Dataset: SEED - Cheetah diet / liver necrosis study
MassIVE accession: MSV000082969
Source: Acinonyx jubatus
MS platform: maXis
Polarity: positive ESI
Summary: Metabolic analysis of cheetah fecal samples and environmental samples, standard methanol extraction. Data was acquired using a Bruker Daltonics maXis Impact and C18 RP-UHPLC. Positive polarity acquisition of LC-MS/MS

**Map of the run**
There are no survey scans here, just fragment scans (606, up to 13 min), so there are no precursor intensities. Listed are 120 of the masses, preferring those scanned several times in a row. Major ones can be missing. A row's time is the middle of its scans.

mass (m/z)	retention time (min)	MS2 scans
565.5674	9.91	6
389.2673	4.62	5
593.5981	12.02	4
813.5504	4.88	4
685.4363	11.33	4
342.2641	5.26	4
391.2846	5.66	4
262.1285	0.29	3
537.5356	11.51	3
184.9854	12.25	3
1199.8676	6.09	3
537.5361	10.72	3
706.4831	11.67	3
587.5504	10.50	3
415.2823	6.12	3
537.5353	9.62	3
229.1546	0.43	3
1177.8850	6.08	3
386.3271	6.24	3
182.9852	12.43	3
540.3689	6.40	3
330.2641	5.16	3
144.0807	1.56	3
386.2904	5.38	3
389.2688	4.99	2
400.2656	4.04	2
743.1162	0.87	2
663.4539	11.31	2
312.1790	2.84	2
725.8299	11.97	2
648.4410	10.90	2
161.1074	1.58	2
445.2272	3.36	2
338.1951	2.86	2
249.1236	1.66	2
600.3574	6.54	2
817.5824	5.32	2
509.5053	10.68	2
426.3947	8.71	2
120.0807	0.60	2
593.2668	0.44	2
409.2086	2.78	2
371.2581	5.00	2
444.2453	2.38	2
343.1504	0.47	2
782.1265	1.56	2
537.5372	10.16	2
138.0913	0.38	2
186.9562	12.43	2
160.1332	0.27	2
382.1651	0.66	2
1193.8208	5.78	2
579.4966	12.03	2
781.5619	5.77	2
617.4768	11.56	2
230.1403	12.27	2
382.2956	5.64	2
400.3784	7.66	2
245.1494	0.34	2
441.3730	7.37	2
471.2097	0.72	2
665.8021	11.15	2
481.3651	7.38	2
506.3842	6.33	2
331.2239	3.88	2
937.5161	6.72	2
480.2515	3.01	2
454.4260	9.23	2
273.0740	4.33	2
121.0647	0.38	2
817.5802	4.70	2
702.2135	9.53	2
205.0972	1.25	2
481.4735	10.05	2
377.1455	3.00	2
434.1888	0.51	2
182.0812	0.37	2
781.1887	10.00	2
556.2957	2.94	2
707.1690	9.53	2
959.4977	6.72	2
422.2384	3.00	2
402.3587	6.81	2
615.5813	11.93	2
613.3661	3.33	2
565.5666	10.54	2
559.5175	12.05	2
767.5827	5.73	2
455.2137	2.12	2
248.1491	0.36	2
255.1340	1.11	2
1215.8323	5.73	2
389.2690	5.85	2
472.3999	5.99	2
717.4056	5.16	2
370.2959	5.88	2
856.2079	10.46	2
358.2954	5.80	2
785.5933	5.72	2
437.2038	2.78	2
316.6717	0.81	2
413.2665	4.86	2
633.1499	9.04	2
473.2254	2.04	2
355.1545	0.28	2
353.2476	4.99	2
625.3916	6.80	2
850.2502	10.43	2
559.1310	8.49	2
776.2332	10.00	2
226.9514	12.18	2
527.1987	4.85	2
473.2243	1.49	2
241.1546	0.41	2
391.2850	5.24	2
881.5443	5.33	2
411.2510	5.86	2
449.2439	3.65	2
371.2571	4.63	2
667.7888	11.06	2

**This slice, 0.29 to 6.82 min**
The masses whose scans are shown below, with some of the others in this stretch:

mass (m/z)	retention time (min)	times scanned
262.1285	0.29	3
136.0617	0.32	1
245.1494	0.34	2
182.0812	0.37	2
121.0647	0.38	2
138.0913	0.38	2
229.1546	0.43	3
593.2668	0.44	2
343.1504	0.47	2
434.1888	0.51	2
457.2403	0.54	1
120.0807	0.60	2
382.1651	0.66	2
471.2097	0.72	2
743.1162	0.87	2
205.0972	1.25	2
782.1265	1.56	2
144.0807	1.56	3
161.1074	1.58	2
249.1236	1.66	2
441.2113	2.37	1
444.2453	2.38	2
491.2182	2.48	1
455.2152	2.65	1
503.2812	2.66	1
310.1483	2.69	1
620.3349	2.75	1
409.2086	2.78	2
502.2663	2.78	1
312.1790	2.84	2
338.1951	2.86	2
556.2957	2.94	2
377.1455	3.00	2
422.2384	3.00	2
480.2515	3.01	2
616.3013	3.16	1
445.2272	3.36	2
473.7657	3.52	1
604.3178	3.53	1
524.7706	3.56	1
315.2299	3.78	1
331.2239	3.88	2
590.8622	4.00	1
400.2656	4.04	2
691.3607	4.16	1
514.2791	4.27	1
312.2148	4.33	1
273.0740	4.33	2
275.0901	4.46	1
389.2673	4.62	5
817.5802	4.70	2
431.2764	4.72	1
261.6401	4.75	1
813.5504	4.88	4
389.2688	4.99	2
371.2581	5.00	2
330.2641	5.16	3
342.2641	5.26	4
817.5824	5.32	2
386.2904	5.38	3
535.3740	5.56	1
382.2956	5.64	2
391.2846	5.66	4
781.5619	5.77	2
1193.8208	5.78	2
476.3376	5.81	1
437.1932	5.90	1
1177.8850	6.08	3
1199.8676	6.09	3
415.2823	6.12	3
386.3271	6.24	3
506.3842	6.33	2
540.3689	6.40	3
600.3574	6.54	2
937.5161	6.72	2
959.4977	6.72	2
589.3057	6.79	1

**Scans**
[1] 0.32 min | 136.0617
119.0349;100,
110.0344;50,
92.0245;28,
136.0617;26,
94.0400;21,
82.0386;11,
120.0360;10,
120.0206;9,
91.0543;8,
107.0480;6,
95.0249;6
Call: Ion formula C5H6N5+; adduct and structure open. A better scan would help confirm this.
Assigned peaks: 92.0245 C4H2N3+ (CH4N2 lost); 94.0400 C4H4N3+ (CH2N2 lost); 119.0349 C5H3N4+ (NH3 lost); 136.0617 precursor

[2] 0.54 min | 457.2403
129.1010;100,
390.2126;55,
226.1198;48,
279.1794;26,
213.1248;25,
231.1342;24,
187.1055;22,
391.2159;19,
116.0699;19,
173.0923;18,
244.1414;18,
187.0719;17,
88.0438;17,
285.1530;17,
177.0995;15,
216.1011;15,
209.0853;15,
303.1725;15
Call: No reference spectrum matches. No confident formula. Low-mass fragments fit 173.0923 C7H13N2O3+, 116.0699 C5H10NO2+.

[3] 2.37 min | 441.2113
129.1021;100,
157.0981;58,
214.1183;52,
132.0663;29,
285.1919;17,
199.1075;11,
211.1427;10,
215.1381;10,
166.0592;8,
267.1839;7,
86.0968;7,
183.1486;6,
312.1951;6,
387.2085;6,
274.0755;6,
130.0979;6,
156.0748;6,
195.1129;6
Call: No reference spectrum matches. No confident formula. Low-mass fragments fit 129.1021 C6H13N2O+, 86.0968 C5H12N+.

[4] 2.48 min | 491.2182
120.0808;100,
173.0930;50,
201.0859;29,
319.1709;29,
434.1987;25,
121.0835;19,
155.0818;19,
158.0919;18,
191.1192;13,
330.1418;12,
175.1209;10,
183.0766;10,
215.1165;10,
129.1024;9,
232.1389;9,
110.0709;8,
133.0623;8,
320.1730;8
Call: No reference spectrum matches. No confident formula. Low-mass fragments fit 158.0919 C6H12N3O2+, 155.0818 C7H11N2O2+, 129.1024 C6H13N2O+, 120.0808 C8H10N+, 110.0709 C5H8N3+.

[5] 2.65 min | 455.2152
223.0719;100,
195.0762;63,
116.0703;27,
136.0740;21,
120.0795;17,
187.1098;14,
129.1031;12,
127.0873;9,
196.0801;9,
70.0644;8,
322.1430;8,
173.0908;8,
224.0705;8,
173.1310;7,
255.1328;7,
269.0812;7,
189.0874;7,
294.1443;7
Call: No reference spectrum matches. No confident formula. Low-mass fragments fit 116.0703 C5H10NO2+, 70.0644 C4H8N+.

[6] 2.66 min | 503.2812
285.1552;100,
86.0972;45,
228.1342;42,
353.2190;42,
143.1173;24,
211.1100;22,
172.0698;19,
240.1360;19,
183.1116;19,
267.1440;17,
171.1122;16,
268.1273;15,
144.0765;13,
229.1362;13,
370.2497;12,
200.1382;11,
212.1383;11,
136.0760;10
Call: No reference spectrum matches. No confident formula. Low-mass fragments fit 144.0765 C5H10N3O2+, 136.0760 C8H10NO+.

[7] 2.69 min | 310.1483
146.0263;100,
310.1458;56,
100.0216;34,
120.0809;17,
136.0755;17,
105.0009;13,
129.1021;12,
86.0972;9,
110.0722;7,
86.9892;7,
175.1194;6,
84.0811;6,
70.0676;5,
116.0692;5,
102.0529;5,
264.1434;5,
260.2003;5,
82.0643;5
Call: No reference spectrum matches. Ranked ion formulas (unconfirmed): C16H24NO3S+, score 0.22. Low-mass fragments fit 136.0755 C8H10NO+, 129.1021 C6H13N2O+, 120.0809 C8H10N+, 84.0811 C5H10N+.

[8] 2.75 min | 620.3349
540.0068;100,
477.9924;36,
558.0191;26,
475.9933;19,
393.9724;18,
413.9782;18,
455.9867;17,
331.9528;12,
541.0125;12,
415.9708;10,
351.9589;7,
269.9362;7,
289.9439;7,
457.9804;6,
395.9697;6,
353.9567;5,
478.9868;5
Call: Ion formula probably C27H47N7NaO8+. This ion alone may not settle the call. Some main peaks are unassigned, so the spectrum may be mixed.

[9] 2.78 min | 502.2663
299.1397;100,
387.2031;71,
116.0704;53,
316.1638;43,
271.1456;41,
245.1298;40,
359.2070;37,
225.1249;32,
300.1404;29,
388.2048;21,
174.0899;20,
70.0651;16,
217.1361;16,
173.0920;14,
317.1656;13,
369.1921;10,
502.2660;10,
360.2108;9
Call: Ion formula probably C25H36N5O6+.
Assigned peaks: 70.0651 C4H8N+; 116.0704 C5H10NO2+; 173.0920 C7H13N2O3+; 174.0899 C9H10N4+•; 225.1249 C14H15N3+•; 299.1397 C17H19N2O3+; 316.1638 C14H24N2O6+•; 359.2070 C19H27N4O3+; 369.1921 C20H25N4O3+; 387.2031 C20H27N4O4+; 502.2660 precursor

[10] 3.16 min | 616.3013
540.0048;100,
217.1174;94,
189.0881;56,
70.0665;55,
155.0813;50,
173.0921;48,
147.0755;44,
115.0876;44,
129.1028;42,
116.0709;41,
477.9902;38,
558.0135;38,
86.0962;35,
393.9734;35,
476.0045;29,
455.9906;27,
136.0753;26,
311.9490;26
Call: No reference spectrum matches. No confident formula. Low-mass fragments fit 173.0921 C7H13N2O3+, 155.0813 C7H11N2O2+, 129.1028 C6H13N2O+, 116.0709 C5H10NO2+, 86.0962 C5H12N+.

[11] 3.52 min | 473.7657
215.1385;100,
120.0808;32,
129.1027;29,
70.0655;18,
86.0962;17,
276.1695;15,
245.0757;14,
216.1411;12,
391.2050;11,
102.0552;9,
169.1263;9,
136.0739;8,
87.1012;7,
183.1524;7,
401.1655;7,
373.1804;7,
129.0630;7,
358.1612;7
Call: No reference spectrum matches. No confident formula. Low-mass fragments fit 129.1027 C6H13N2O+, 120.0808 C8H10N+, 102.0552 C4H8NO2+, 86.0962 C5H12N+, 70.0655 C4H8N+.

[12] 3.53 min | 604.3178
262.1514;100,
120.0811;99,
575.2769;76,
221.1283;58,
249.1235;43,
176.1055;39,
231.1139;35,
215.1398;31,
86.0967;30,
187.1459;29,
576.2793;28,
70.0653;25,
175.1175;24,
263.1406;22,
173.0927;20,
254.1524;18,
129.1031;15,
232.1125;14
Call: Ion C29H43N6O8+, likely [M+H]+ of C29H42N6O8; structure open. Class: Polypeptides. What was isolated is the M+1 isotope of that ion.

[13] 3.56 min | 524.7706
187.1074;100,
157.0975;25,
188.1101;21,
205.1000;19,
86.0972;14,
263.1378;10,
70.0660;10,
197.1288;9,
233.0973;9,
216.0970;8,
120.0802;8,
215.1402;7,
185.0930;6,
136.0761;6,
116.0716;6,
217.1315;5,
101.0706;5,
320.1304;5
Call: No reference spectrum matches. No confident formula. Low-mass fragments fit 157.0975 C7H13N2O2+, 136.0761 C8H10NO+, 120.0802 C8H10N+, 101.0706 C4H9N2O+.

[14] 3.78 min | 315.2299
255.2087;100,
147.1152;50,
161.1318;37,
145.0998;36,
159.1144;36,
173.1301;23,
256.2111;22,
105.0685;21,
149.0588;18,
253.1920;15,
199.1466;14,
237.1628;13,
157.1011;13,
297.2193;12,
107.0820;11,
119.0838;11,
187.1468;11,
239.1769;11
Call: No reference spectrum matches. No confident formula. Losses from the precursor: H2O to 297.2193, C2H4O2 to 255.2087. Low-mass fragments fit 161.1318 C12H17+, 157.1011 C12H13+.

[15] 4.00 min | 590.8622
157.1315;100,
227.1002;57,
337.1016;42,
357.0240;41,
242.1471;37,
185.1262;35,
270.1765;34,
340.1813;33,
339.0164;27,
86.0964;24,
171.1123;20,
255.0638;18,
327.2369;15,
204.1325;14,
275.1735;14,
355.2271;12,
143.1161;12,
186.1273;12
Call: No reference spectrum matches. No confident formula. Low-mass fragments fit 86.0964 C5H12N+.

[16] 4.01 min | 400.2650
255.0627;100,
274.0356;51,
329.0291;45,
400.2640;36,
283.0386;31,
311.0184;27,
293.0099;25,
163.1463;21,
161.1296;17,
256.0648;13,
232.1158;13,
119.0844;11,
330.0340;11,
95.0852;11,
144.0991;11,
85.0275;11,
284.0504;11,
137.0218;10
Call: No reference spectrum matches. No confident formula. Low-mass fragments fit 95.0852 C7H11+.

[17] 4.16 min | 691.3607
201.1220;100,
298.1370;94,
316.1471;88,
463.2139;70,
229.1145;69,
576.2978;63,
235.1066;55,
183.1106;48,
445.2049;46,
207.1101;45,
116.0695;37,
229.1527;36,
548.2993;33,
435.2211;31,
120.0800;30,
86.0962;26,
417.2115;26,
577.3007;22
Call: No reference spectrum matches. No confident formula. Low-mass fragments fit 120.0800 C8H10N+, 86.0962 C5H12N+.

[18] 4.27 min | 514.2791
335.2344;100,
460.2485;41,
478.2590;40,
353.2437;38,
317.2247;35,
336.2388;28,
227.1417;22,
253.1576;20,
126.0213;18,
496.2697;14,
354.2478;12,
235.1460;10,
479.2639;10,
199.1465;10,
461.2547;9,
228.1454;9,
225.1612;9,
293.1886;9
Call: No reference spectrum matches. No confident formula. Losses from the precursor: H2O to 496.2697, 2 H2O to 478.2590, 3 H2O to 460.2485.

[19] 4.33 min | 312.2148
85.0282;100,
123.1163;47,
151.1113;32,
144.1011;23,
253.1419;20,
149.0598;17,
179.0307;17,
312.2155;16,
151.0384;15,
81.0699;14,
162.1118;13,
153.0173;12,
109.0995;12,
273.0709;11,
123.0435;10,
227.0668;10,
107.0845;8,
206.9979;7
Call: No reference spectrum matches. No confident formula. Losses from the precursor: C3H9N to 253.1419. Low-mass fragments fit 123.1163 C9H15+, 85.0282 C4H5O2+, 81.0699 C6H9+.

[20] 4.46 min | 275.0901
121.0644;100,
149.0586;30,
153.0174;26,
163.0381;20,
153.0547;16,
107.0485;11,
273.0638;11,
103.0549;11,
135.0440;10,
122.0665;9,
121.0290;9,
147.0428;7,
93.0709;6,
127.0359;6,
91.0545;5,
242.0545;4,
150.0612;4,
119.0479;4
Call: [M+H]+ of C15H14O5; best candidate, uncertain: 6'-Hydroxy-O-desmethylangolensin, CC(C(=O)c1c(O)cc(O)cc1O)c1ccc(O)cc1. Class: Stilbenes.
Possible structures for C15H14O5 [M+H]+ (probability): 0.65 6'-Hydroxy-O-desmethylangolensin, CC(C(=O)c1c(O)cc(O)cc1O)c1ccc(O)cc1; 0.06 5'-Hydroxy-O-desmethylangolensin, CC(C(=O)c1cc(O)c(O)cc1O)c1ccc(O)cc1; 0.29 other
Assigned peaks: 91.0545 C7H7+; 103.0549 C8H7+; 107.0485 C7H7O+; 121.0290 C7H5O2+; 121.0644 C8H9O+; 135.0440 C8H7O2+; 149.0586 C9H9O2+; 153.0174 C7H5O4+; 153.0547 C8H9O3+; 163.0381 C9H7O3+

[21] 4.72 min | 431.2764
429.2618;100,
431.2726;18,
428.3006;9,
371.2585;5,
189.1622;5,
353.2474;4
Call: Ion formula C24H40NaO5+; adduct and structure open. A better scan would help confirm this.

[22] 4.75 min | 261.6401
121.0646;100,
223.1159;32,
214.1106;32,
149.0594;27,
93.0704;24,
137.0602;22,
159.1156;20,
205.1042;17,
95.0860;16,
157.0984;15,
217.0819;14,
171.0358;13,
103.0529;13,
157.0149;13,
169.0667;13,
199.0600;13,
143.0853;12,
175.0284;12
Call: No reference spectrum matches. No confident formula.

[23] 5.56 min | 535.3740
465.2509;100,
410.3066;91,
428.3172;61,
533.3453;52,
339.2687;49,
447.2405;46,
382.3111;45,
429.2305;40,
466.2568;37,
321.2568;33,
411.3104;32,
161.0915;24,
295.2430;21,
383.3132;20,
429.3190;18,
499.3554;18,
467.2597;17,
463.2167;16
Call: Ion C30H51N2O6+, likely [M+H]+ of C30H50N2O6; structure open.

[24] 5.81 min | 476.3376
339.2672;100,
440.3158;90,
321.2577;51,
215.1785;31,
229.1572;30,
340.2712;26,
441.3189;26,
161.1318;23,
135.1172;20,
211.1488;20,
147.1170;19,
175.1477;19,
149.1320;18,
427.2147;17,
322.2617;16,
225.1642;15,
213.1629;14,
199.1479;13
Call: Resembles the [M+H]+ spectrum of Val-DCA (CC(C)C(NC(=O)CCC(C)C1CCC2C3CCC4CC(O)CCC4(C)C3CC(O)C12C)C(=O)O, m/z 492.3684); the precursor differs by -CH4. Likely C28H45NO5, observed as [M+H]+. Treat the relationship as a lead only.
Assigned peaks: 135.1172 C10H15+; 147.1170 C11H15+; 149.1320 C11H17+; 161.1318 C12H17+; 175.1477 C13H19+; 199.1479 C15H19+; 211.1488 C16H19+; 213.1629 C16H21+; 215.1785 C16H23+; 225.1642 C17H21+; 339.2672 C24H35O+; 440.3158 C28H42NO3+ (2 H2O lost)

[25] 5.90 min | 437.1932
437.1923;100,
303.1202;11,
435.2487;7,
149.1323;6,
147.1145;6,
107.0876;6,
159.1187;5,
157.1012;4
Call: Ion formula probably C24H30NaO6+.
Possible structures for C24H30O6 [M+Na]+ (probability): 0.16 Dimethyldibenzylidene sorbitol, Cc1ccc(C2OC3COC(c4ccc(C)c(C)c4)OC3C(C(O)CO)O2)cc1C; 0.84 other
Assigned peaks: 149.1323 C11H17+; 157.1012 C12H13+; 303.1202 C15H20NaO5+; 437.1923 precursor

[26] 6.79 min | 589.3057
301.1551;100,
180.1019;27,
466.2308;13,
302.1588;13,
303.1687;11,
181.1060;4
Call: Ion C33H41N4O6+, likely [M+H]+ of C33H40N4O6; structure open. Class: Tetrapyrroles and derivatives.
Assigned peaks: 180.1019 C10H14NO2+; 301.1551 C17H21N2O3+

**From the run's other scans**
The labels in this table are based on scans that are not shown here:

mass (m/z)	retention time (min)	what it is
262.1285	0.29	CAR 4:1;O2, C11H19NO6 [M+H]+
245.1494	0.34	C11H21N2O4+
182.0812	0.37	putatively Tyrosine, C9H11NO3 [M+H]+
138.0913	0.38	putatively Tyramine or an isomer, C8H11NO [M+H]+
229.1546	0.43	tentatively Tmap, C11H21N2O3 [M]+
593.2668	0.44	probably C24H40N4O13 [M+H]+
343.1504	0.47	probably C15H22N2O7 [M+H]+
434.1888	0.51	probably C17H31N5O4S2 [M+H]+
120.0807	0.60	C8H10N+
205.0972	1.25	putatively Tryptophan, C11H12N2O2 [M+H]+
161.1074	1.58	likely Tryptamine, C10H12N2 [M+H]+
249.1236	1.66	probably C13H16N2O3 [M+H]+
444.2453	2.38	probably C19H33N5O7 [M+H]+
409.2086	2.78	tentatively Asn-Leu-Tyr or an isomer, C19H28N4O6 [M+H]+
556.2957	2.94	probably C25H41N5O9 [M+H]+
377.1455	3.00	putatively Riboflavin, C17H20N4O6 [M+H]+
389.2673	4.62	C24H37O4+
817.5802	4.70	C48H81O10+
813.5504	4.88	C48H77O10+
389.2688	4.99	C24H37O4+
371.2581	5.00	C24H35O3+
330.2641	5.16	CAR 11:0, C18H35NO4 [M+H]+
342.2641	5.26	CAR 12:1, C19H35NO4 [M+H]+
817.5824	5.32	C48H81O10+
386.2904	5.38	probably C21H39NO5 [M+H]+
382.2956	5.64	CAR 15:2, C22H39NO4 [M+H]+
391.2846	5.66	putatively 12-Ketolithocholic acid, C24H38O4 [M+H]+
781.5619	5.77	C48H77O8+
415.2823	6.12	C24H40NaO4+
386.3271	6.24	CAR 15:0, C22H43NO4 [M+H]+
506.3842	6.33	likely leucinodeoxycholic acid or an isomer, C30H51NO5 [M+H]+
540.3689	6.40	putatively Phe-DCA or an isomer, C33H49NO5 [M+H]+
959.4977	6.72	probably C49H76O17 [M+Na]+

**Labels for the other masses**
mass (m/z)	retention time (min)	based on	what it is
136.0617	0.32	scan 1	probably C5H6N5+
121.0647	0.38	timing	probably [M+H-NH3]+ of the molecule that gives 138.0913 (putatively Tyramine or an isomer)
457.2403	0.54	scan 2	no label
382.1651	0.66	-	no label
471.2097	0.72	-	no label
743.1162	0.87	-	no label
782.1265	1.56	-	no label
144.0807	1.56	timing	probably [M+H-NH3]+ of the molecule that gives 161.1074 (likely Tryptamine)
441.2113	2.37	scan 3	no label
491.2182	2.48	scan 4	no label
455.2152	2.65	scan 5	no label
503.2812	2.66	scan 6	no label
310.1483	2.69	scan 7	no label
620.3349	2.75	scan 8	tentatively C27H47N7NaO8+ (the spectrum may be mixed)
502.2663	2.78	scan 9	tentatively C25H36N5O6+
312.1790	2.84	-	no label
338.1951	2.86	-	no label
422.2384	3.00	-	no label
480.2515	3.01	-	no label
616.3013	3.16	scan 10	no label
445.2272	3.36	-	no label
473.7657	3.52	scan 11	no label
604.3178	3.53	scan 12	perhaps an isotope peak of C29H43N6O8+
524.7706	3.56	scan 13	no label
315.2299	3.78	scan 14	no label
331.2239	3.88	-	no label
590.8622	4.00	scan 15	no label
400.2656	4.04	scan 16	no label
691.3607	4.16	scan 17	no label
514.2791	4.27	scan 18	no label
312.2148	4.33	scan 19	no label
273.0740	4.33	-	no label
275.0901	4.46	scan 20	tentatively 6'-Hydroxy-O-desmethylangolensin, C15H14O5 [M+H]+
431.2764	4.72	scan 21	probably C24H40NaO5+
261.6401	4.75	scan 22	no label
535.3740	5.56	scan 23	probably C30H50N2O6 [M+H]+
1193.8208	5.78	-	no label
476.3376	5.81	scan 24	probably C28H45NO5 [M+H]+
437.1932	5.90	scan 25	tentatively C24H30NaO6+
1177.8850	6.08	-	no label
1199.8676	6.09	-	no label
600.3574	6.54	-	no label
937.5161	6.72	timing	probably [M+H]+ of the molecule that gives 959.4977 (C49H76O17)
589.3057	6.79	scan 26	probably C33H40N4O6 [M+H]+

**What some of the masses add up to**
- At 0.38 min, 2 masses probably come from one molecule, putatively Tyramine or an isomer (C8H11NO): 138.0913 [M+H]+ and 121.0647 [M+H-NH3]+.
- At 1.58 min, 2 masses probably come from one molecule, likely Tryptamine (C10H12N2): 161.1074 [M+H]+ and 144.0807 [M+H-NH3]+.
- At 6.72 min, 2 masses probably come from one molecule, C49H76O17: 959.4977 [M+Na]+ and 937.5161 [M+H]+.